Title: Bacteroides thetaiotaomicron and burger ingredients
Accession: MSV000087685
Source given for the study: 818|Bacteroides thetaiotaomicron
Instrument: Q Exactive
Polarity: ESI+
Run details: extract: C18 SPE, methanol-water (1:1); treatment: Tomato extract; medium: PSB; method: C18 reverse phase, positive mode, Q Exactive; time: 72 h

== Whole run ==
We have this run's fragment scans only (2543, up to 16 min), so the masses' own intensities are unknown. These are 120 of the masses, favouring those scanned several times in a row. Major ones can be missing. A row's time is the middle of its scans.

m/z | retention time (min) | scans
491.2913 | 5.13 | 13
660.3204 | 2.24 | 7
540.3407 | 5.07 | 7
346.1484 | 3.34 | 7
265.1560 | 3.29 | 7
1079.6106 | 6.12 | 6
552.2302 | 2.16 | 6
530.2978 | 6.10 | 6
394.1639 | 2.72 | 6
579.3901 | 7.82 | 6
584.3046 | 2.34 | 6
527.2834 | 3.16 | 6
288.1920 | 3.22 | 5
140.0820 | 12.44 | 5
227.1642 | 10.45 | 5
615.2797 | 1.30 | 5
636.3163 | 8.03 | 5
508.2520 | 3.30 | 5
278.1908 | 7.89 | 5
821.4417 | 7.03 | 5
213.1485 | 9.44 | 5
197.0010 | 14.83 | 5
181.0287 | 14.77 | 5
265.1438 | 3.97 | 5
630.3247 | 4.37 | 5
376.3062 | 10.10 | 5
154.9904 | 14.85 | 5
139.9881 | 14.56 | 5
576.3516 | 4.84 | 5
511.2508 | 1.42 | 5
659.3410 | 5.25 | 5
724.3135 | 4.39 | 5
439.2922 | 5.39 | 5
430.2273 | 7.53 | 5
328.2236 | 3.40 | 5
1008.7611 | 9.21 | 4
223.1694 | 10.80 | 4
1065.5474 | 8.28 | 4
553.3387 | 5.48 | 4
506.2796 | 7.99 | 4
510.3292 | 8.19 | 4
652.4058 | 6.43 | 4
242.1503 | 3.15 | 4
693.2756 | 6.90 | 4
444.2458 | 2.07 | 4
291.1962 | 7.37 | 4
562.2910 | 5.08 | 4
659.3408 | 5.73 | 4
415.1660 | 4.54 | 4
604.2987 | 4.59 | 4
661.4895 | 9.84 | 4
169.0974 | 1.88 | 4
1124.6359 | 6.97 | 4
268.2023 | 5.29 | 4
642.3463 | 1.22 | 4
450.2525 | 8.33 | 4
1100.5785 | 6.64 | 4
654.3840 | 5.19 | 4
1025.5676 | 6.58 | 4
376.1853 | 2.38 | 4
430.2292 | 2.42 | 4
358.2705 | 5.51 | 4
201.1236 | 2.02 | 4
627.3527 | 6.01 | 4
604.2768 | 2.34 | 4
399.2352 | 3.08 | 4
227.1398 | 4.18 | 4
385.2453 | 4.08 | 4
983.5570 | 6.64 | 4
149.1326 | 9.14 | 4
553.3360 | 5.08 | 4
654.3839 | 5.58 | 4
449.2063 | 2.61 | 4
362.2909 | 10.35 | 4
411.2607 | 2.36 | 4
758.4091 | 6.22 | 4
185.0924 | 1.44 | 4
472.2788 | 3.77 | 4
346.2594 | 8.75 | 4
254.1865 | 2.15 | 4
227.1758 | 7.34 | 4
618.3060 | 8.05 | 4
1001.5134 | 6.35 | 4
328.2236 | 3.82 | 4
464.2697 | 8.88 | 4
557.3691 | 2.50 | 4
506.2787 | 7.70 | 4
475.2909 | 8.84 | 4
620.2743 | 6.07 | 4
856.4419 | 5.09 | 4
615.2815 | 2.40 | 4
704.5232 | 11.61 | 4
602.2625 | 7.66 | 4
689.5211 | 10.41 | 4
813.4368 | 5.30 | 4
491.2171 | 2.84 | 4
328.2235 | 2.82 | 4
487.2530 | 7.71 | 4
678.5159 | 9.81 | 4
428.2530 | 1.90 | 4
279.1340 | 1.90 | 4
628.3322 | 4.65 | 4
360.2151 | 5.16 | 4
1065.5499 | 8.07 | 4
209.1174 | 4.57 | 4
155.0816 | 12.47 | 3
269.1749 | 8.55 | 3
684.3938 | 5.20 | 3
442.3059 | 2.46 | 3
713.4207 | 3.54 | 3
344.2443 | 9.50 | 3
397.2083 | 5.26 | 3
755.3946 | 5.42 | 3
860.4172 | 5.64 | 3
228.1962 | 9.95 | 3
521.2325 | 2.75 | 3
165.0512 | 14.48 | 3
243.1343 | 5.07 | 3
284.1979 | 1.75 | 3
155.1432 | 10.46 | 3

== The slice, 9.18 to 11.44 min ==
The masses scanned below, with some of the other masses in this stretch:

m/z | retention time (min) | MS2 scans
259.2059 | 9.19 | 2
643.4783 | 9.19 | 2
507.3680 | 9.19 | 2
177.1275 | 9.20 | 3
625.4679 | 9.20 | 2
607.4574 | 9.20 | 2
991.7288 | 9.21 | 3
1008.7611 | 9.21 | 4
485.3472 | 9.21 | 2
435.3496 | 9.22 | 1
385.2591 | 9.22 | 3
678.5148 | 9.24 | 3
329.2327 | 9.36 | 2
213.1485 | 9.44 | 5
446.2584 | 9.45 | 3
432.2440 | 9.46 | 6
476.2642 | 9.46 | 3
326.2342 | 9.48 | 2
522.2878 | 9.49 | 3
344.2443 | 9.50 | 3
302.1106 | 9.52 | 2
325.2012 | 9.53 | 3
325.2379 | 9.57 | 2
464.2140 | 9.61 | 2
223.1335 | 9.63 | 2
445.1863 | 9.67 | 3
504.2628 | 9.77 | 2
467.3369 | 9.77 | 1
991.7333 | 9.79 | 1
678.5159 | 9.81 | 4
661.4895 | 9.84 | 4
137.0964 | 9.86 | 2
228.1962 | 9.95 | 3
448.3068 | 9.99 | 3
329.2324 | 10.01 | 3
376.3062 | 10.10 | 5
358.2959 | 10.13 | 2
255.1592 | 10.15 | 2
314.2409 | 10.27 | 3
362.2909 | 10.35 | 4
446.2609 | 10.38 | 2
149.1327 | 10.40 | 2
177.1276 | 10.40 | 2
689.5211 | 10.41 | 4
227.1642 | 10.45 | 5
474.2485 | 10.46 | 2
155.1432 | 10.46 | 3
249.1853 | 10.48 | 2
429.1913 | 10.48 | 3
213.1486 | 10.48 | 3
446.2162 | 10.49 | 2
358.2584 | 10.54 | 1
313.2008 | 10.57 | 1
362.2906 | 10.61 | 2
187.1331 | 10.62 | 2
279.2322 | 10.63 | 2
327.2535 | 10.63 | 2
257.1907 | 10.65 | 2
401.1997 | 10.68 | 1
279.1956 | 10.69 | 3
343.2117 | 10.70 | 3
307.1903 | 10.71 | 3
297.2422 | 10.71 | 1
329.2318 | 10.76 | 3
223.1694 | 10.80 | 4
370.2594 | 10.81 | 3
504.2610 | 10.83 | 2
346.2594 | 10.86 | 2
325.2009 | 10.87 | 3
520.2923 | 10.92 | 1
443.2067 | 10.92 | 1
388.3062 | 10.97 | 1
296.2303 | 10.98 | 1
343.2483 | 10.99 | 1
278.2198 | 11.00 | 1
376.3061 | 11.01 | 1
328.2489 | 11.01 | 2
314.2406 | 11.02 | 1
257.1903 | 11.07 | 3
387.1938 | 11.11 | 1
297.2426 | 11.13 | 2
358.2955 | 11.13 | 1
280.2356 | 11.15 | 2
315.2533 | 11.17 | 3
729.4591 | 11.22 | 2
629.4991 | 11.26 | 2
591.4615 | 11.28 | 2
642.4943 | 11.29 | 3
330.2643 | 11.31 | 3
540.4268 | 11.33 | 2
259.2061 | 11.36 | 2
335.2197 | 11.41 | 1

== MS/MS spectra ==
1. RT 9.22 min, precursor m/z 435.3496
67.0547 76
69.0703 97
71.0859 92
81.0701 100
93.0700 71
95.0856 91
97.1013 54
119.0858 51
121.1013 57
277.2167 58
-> Best ion formula, uncertain: C27H47O4+.
Peak assignments: 277.2167: C18H29O2+; 121.1013: C9H13+; 119.0858: C9H11+; 97.1013: C7H13+; 95.0856: C7H11+; 93.0700: C7H9+; 81.0701: C6H9+; 71.0859: C5H11+; 69.0703: C5H9+; 67.0547: C5H7+

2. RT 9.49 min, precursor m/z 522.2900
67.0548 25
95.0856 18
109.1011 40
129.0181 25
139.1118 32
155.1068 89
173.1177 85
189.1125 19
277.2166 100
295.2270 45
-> By mass alone: 173.1177 C9H17O3+, 155.1068 C9H15O2+, 139.1118 C9H15O+, 109.1011 C8H13+, 95.0856 C7H11+, 67.0548 C5H7+. Ranked ion formulas (unconfirmed): C24H44NO11+, score 0.29. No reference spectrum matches.

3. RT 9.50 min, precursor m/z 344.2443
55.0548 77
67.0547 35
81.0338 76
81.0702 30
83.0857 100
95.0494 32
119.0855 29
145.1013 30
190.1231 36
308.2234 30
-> Losses from the precursor: 2 H2O to 308.2234. Ranked ion formulas (unconfirmed): C18H34NO5+, score 0.80. Top candidate: [M+H]+ of C18H33NO5. If C18H34NO5+: assigned ions: 308.2234 C18H30NO3+, 145.1013 C11H13+, 119.0855 C9H11+, 95.0494 C6H7O+, 83.0857 C6H11+, 81.0702 C6H9+, 81.0338 C5H5O+, 67.0547 C5H7+, 55.0548 C4H7+. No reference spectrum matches.

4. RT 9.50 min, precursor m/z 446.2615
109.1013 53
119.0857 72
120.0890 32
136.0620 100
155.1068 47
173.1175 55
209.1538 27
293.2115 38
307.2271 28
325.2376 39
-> By mass alone: 173.1175 C9H17O3+, 155.1068 C9H15O2+, 136.0620 C5H6N5+, 119.0857 C9H11+, 109.1013 C8H13+. Possible markers: 136.0620 (protonated adenine). Ranked ion formulas (unconfirmed): C19H36N5O7+, score 0.14. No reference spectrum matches.

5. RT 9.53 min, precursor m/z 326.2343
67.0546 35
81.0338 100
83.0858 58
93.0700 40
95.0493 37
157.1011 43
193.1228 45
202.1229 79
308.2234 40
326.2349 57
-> Best ion formula, uncertain: C18H32NO4+. Estimated probability 0.63.
Peak assignments: 326.2349: C18H32NO4+ (precursor); 308.2234: C18H30NO3+; 193.1228: C12H17O2+; 157.1011: C12H13+; 95.0493: C6H7O+; 93.0700: C7H9+; 83.0858: C6H11+; 81.0338: C5H5O+; 67.0546: C5H7+

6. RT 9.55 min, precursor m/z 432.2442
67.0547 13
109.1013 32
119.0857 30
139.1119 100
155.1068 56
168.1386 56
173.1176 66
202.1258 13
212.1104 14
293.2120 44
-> By mass alone: 173.1176 C9H17O3+, 168.1386 C10H18NO+, 155.1068 C9H15O2+, 139.1119 C9H15O+, 119.0857 C9H11+, 109.1013 C8H13+, 67.0547 C5H7+. No formula scored well. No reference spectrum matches.

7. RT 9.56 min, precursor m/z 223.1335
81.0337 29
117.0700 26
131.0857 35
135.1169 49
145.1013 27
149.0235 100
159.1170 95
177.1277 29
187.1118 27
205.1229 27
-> Composition C13H19O3+; not identified further. Estimated probability 0.97.
Peak assignments: 205.1229: C13H17O2+; 187.1118: C13H15O+; 177.1277: C12H17O+; 159.1170: C12H15+; 145.1013: C11H13+; 135.1169: C10H15+; 131.0857: C10H11+; 117.0700: C9H9+; 81.0337: C5H5O+

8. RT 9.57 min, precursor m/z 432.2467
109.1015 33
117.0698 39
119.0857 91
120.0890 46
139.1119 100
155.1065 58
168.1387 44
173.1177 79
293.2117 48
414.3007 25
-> By mass alone: 173.1177 C9H17O3+, 168.1387 C10H18NO+, 155.1065 C9H15O2+, 139.1119 C9H15O+, 119.0857 C9H11+, 117.0698 C9H9+, 109.1015 C8H13+. No formula scored well. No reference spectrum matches.

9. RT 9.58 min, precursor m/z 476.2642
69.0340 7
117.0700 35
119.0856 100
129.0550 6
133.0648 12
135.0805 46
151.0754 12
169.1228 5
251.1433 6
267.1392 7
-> Best ion formula, uncertain: C26H38NO7+. Estimated probability 0.61.
Peak assignments: 267.1392: C18H19O2+; 251.1433: C18H19O+; 169.1228: C10H17O2+; 151.0754: C9H11O2+; 135.0805: C9H11O+; 133.0648: C9H9O+; 129.0550: C6H9O3+; 119.0856: C9H11+; 117.0700: C9H9+; 69.0340: C4H5O+

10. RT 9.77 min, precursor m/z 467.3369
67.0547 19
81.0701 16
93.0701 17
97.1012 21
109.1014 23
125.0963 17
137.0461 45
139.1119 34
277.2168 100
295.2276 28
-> Best ion formula, uncertain: C27H47O6+. Estimated probability 0.60.
Peak assignments: 295.2276: C18H31O3+; 277.2168: C18H29O2+; 139.1119: C9H15O+; 125.0963: C8H13O+; 109.1014: C8H13+; 97.1012: C7H13+; 93.0701: C7H9+; 81.0701: C6H9+; 67.0547: C5H7+

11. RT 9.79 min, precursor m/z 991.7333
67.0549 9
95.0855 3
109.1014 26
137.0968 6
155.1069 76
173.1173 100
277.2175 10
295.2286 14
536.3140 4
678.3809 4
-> By mass alone: 173.1173 C9H17O3+, 155.1069 C9H15O2+, 137.0968 C9H13O+, 109.1014 C8H13+. No formula scored well. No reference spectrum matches.

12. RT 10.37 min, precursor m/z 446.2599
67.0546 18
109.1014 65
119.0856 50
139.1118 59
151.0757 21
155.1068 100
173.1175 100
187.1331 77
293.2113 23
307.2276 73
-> By mass alone: 173.1175 C9H17O3+, 155.1068 C9H15O2+, 151.0757 C9H11O2+, 139.1118 C9H15O+, 119.0856 C9H11+, 109.1014 C8H13+, 67.0546 C5H7+. No formula scored well. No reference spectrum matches.

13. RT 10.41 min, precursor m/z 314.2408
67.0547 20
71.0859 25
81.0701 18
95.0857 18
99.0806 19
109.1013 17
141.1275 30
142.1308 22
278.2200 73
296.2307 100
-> Composition C18H33O4+; not identified further. What was isolated is the M+1 isotope of that ion.

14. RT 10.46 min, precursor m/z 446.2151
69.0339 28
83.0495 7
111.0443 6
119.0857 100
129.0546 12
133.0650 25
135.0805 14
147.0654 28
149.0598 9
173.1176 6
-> By mass alone: 173.1176 C9H17O3+, 147.0654 C6H11O4+, 135.0805 C9H11O+, 129.0546 C6H9O3+, 119.0857 C9H11+, 111.0443 C6H7O2+, 83.0495 C5H7O+, 69.0339 C4H5O+. No formula scored well. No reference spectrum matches.

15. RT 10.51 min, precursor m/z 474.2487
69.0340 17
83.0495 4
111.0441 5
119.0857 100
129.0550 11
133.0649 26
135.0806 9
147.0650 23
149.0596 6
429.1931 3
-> Best ion formula, uncertain: C26H36NO7+. Another ion of the same compound would help confirm this. Estimated probability 0.53.
Peak assignments: 149.0596: C9H9O2+; 147.0650: C6H11O4+; 135.0806: C9H11O+; 133.0649: C9H9O+; 129.0550: C6H9O3+; 119.0857: C9H11+; 111.0441: C6H7O2+; 69.0340: C4H5O+

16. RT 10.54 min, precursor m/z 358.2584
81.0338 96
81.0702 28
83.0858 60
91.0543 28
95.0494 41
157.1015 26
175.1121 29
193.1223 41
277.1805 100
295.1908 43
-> Likely formula C19H32O5 ([M+NH4]+, ion C19H36NO5+). This scan alone may not settle the call. Estimated probability 0.72.
Peak assignments: 295.1908: C17H27O4+; 277.1805: C17H25O3+; 193.1223: C12H17O2+; 175.1121: C12H15O+; 157.1015: C12H13+; 95.0494: C6H7O+; 91.0543: C7H7+; 83.0858: C6H11+; 81.0702: C6H9+; 81.0338: C5H5O+

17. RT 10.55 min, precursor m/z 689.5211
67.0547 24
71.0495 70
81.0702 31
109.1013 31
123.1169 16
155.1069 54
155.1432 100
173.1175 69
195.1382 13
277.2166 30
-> Best ion formula, uncertain: C38H73O10+. Estimated probability 0.75.
Peak assignments: 277.2166: C18H29O2+; 195.1382: C12H19O2+; 173.1175: C9H17O3+; 155.1432: C10H19O+; 155.1069: C9H15O2+; 123.1169: C9H15+; 109.1013: C8H13+; 81.0702: C6H9+; 71.0495: C4H7O+; 67.0547: C5H7+

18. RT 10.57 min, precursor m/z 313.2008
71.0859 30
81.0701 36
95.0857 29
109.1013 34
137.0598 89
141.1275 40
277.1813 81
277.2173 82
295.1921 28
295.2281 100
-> Likely formula C17H28O5 ([M+H]+, ion C17H29O5+). Estimated probability 0.78.
Peak assignments: 141.1275: C9H17O+; 137.0598: C8H9O2+; 109.1013: C8H13+; 95.0857: C7H11+; 81.0701: C6H9+; 71.0859: C5H11+

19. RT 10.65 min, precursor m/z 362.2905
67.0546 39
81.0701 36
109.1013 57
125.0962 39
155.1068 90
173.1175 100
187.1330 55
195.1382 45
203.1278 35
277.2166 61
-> Likely formula C19H36O5 ([M+NH4]+, ion C19H40NO5+). Estimated probability 0.98. Likely class: Fatty Acyls.
Peak assignments: 277.2166: C18H29O2+; 203.1278: C10H19O4+; 195.1382: C12H19O2+; 187.1330: C10H19O3+; 173.1175: C9H17O3+; 155.1068: C9H15O2+; 125.0962: C8H13O+; 109.1013: C8H13+; 81.0701: C6H9+; 67.0546: C5H7+

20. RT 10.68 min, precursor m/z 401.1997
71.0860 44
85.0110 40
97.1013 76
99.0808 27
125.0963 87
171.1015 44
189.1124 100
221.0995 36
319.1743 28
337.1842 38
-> Losses from the precursor: CH2O2 + H2O to 337.1842. By mass alone: 171.1015 C9H15O3+, 125.0963 C8H13O+, 99.0808 C6H11O+, 97.1013 C7H13+, 71.0860 C5H11+. Ranked ion formulas (unconfirmed): C20H33O6S+, score 0.30. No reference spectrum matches.

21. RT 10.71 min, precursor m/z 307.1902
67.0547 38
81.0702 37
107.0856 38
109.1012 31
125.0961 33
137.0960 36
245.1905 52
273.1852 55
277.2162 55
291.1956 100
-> Composition C18H27O4+; not identified further. Estimated probability 0.96.
Peak assignments: 245.1905: C17H25O+; 137.0960: C9H13O+; 125.0961: C8H13O+; 109.1012: C8H13+; 107.0856: C8H11+; 81.0702: C6H9+; 67.0547: C5H7+

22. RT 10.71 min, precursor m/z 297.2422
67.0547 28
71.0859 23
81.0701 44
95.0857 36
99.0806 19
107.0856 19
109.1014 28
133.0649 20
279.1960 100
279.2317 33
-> Composition C18H33O3+; not identified further. Estimated probability 1.00.
Peak assignments: 279.2317: C18H31O2+; 133.0649: C9H9O+; 109.1014: C8H13+; 107.0856: C8H11+; 99.0806: C6H11O+; 95.0857: C7H11+; 81.0701: C6H9+; 71.0859: C5H11+; 67.0547: C5H7+

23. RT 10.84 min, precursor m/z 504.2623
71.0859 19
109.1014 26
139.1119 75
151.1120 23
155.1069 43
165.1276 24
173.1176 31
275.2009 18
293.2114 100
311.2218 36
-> Ranked ion formulas (unconfirmed): C24H42NO8S+, score 0.70. If C24H42NO8S+: assigned ions: 311.2218 C18H31O4+, 293.2114 C18H29O3+, 275.2009 C18H27O2+, 173.1176 C9H17O3+, 165.1276 C11H17O+, 155.1069 C9H15O2+, 151.1120 C10H15O+, 139.1119 C9H15O+, 109.1014 C8H13+, 71.0859 C5H11+. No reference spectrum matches.

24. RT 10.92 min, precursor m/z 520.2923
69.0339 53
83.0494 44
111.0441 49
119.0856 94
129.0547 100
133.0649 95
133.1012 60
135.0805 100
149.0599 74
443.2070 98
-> Likely formula C28H38O8 ([M+NH4]+, ion C28H42NO8+). This scan alone may not settle the call. Estimated probability 0.71.
Peak assignments: 443.2070: C25H31O7+; 149.0599: C9H9O2+; 135.0805: C9H11O+; 133.1012: C10H13+; 133.0649: C9H9O+; 129.0547: C6H9O3+; 119.0856: C9H11+; 111.0441: C6H7O2+; 83.0494: C5H7O+; 69.0339: C4H5O+

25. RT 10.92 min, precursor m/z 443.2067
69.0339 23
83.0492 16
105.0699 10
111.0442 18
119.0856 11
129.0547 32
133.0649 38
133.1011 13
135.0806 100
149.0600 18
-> Best ion formula, uncertain: C25H31O7+. Estimated probability 0.70.
Peak assignments: 149.0600: C9H9O2+; 135.0806: C9H11O+; 133.1011: C10H13+; 133.0649: C9H9O+; 129.0547: C6H9O3+; 119.0856: C9H11+; 111.0442: C6H7O2+; 105.0699: C8H9+; 83.0492: C5H7O+; 69.0339: C4H5O+

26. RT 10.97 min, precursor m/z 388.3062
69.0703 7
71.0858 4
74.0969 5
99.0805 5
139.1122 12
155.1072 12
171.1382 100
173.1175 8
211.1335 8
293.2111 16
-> Likely formula C21H38O5 ([M+NH4]+, ion C21H42NO5+). Estimated probability 0.80.
Peak assignments: 293.2111: C18H29O3+; 211.1335: C12H19O3+; 173.1175: C9H17O3+; 171.1382: C10H19O2+; 155.1072: C9H15O2+; 139.1122: C9H15O+; 99.0805: C6H11O+; 69.0703: C5H9+

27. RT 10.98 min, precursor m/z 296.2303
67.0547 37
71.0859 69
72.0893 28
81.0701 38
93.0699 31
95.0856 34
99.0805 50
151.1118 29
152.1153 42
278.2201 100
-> Composition C18H31O3+; not identified further. What was isolated is the M+1 isotope of that ion. Estimated probability 0.97.

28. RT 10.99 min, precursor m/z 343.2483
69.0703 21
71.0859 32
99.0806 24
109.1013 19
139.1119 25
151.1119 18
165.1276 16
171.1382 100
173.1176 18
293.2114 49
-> A weak lead: FA 18:2;O3 methyl ester, C19H34O5, [M+H]+. Estimated probability 0.59.
Peak assignments: 293.2114: C18H29O3+; 173.1176: C9H17O3+; 171.1382: C10H19O2+; 165.1276: C11H17O+; 151.1119: C10H15O+; 139.1119: C9H15O+; 109.1013: C8H13+; 99.0806: C6H11O+; 71.0859: C5H11+; 69.0703: C5H9+

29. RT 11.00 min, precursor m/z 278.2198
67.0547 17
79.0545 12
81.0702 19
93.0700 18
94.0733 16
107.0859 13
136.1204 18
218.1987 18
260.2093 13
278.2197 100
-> Composition C18H29O2+; not identified further. What was isolated is the M+1 isotope of that ion. Estimated probability 0.98.

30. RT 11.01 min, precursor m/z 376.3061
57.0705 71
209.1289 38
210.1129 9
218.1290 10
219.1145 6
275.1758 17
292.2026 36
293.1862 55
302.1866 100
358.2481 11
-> Best ion formula, uncertain: C20H42NO5+. This scan alone may not settle the call.

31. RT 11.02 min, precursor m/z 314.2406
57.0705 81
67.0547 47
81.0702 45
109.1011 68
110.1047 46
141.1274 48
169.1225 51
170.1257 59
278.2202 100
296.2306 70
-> Composition C18H33O4+; not identified further. What was isolated is the M+1 isotope of that ion. Estimated probability 0.95.

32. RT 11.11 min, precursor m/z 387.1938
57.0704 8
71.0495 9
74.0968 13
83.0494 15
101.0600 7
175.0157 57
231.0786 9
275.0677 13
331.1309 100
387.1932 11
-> Best ion formula, uncertain: C21H27N2O5+.

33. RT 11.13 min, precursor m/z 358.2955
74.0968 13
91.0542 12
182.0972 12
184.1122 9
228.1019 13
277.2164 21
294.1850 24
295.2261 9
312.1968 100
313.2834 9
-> Best ion formula, uncertain: C20H40NO4+. This scan alone may not settle the call.

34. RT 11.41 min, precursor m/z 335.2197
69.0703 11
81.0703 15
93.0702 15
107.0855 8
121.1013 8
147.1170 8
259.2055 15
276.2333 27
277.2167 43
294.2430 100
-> Best ion formula, uncertain: C18H32NaO4+. Some main peaks are unassigned, so the spectrum may be mixed.

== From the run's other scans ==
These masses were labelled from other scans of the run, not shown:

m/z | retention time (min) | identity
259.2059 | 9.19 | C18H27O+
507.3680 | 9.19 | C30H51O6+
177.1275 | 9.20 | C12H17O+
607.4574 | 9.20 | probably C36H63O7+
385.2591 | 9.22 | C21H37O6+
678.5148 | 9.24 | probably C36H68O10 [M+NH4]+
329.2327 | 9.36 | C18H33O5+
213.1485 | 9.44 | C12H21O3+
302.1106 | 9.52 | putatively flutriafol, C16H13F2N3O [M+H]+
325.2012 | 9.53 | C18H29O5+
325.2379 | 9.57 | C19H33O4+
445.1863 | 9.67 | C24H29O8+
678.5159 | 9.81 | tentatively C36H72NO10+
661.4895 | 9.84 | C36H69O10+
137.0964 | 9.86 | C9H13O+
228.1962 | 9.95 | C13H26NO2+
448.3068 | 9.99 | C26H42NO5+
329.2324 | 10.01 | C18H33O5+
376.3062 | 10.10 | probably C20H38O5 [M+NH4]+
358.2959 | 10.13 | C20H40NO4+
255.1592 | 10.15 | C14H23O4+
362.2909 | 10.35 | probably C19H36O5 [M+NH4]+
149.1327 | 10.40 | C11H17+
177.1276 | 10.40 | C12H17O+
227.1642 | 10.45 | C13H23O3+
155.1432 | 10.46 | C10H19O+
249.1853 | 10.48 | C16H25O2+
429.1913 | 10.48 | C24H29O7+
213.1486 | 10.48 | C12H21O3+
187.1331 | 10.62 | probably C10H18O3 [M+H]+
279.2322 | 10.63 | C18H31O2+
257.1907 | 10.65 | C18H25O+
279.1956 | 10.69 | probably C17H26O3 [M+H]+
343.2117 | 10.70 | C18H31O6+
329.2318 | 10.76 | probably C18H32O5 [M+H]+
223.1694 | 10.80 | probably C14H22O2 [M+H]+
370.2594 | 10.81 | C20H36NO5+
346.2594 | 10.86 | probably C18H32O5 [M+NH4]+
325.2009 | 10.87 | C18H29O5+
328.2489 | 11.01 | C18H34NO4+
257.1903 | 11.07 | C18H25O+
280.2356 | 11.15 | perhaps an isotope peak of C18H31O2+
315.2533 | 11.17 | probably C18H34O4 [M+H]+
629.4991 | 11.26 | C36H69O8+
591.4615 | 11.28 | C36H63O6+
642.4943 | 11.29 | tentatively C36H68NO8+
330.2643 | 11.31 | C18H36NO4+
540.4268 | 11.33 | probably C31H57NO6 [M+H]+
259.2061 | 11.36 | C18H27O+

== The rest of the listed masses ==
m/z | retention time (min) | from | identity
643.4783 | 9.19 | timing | probably [M+H-H2O]+ of the molecule that gives 678.5148 (C36H68O10)
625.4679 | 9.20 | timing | probably [M+H-2H2O]+ of the molecule that gives 678.5148 (C36H68O10)
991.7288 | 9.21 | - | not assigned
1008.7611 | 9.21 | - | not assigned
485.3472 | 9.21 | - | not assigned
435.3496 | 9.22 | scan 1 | tentatively C27H47O4+
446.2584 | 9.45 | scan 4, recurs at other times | not assigned (perhaps background, or a peak's tail)
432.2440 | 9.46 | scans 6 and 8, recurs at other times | not assigned (perhaps background, or a peak's tail)
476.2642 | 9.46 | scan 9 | tentatively C26H38NO7+
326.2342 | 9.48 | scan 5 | tentatively C18H32NO4+
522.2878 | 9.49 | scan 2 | not assigned
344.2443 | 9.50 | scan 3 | not assigned
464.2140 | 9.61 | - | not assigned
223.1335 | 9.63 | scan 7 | C13H19O3+
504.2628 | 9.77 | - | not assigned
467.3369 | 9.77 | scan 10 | tentatively C27H47O6+
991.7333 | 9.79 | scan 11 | not assigned
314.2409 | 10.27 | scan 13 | perhaps an isotope peak of C18H33O4+
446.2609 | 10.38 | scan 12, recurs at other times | not assigned (perhaps background, or a peak's tail)
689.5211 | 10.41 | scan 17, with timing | probably [2M+H]+ of the molecule that gives 362.2909 (C19H36O5)
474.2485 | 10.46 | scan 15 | tentatively C26H36NO7+
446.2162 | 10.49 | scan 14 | not assigned
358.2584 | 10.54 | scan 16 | probably C19H32O5 [M+NH4]+
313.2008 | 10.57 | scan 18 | probably C17H28O5 [M+H]+
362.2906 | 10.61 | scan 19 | probably C19H36O5 [M+NH4]+
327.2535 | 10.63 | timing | probably [M+H-H2O]+ of the molecule that gives 362.2906 (C19H36O5)
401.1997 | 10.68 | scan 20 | not assigned
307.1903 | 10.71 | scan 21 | C18H27O4+
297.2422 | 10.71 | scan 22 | C18H33O3+
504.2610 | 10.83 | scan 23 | not assigned
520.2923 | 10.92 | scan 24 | probably C28H38O8 [M+NH4]+
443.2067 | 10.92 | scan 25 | tentatively C25H31O7+
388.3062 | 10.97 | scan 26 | probably C21H38O5 [M+NH4]+
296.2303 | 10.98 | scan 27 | perhaps an isotope peak of C18H31O3+
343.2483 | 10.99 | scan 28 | tentatively FA 18:2;O3 methyl ester, C19H34O5 [M+H]+
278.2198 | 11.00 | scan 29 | perhaps an isotope peak of C18H29O2+
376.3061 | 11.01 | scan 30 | tentatively C20H42NO5+
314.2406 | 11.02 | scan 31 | perhaps an isotope peak of C18H33O4+
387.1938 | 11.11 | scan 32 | tentatively C21H27N2O5+
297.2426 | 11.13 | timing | probably [M+H-H2O]+ of the molecule that gives 315.2533 (C18H34O4)
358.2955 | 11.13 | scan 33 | tentatively C20H40NO4+
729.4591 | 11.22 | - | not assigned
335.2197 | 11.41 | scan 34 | tentatively C18H32NaO4+ (the spectrum may be mixed)

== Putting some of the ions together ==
- At 9.24 min, 3 masses probably come from one molecule, C36H68O10: 678.5148 [M+NH4]+, 643.4783 [M+H-H2O]+ and 625.4679 [M+H-2H2O]+.
- At 10.35 min, 2 masses probably come from one molecule, C19H36O5: 362.2909 [M+NH4]+ and 689.5211 [2M+H]+.
- At 10.61 min, 2 masses probably come from one molecule, C19H36O5: 362.2906 [M+NH4]+ and 327.2535 [M+H-H2O]+.
- At 11.17 min, 2 masses probably come from one molecule, C18H34O4: 315.2533 [M+H]+ and 297.2426 [M+H-H2O]+.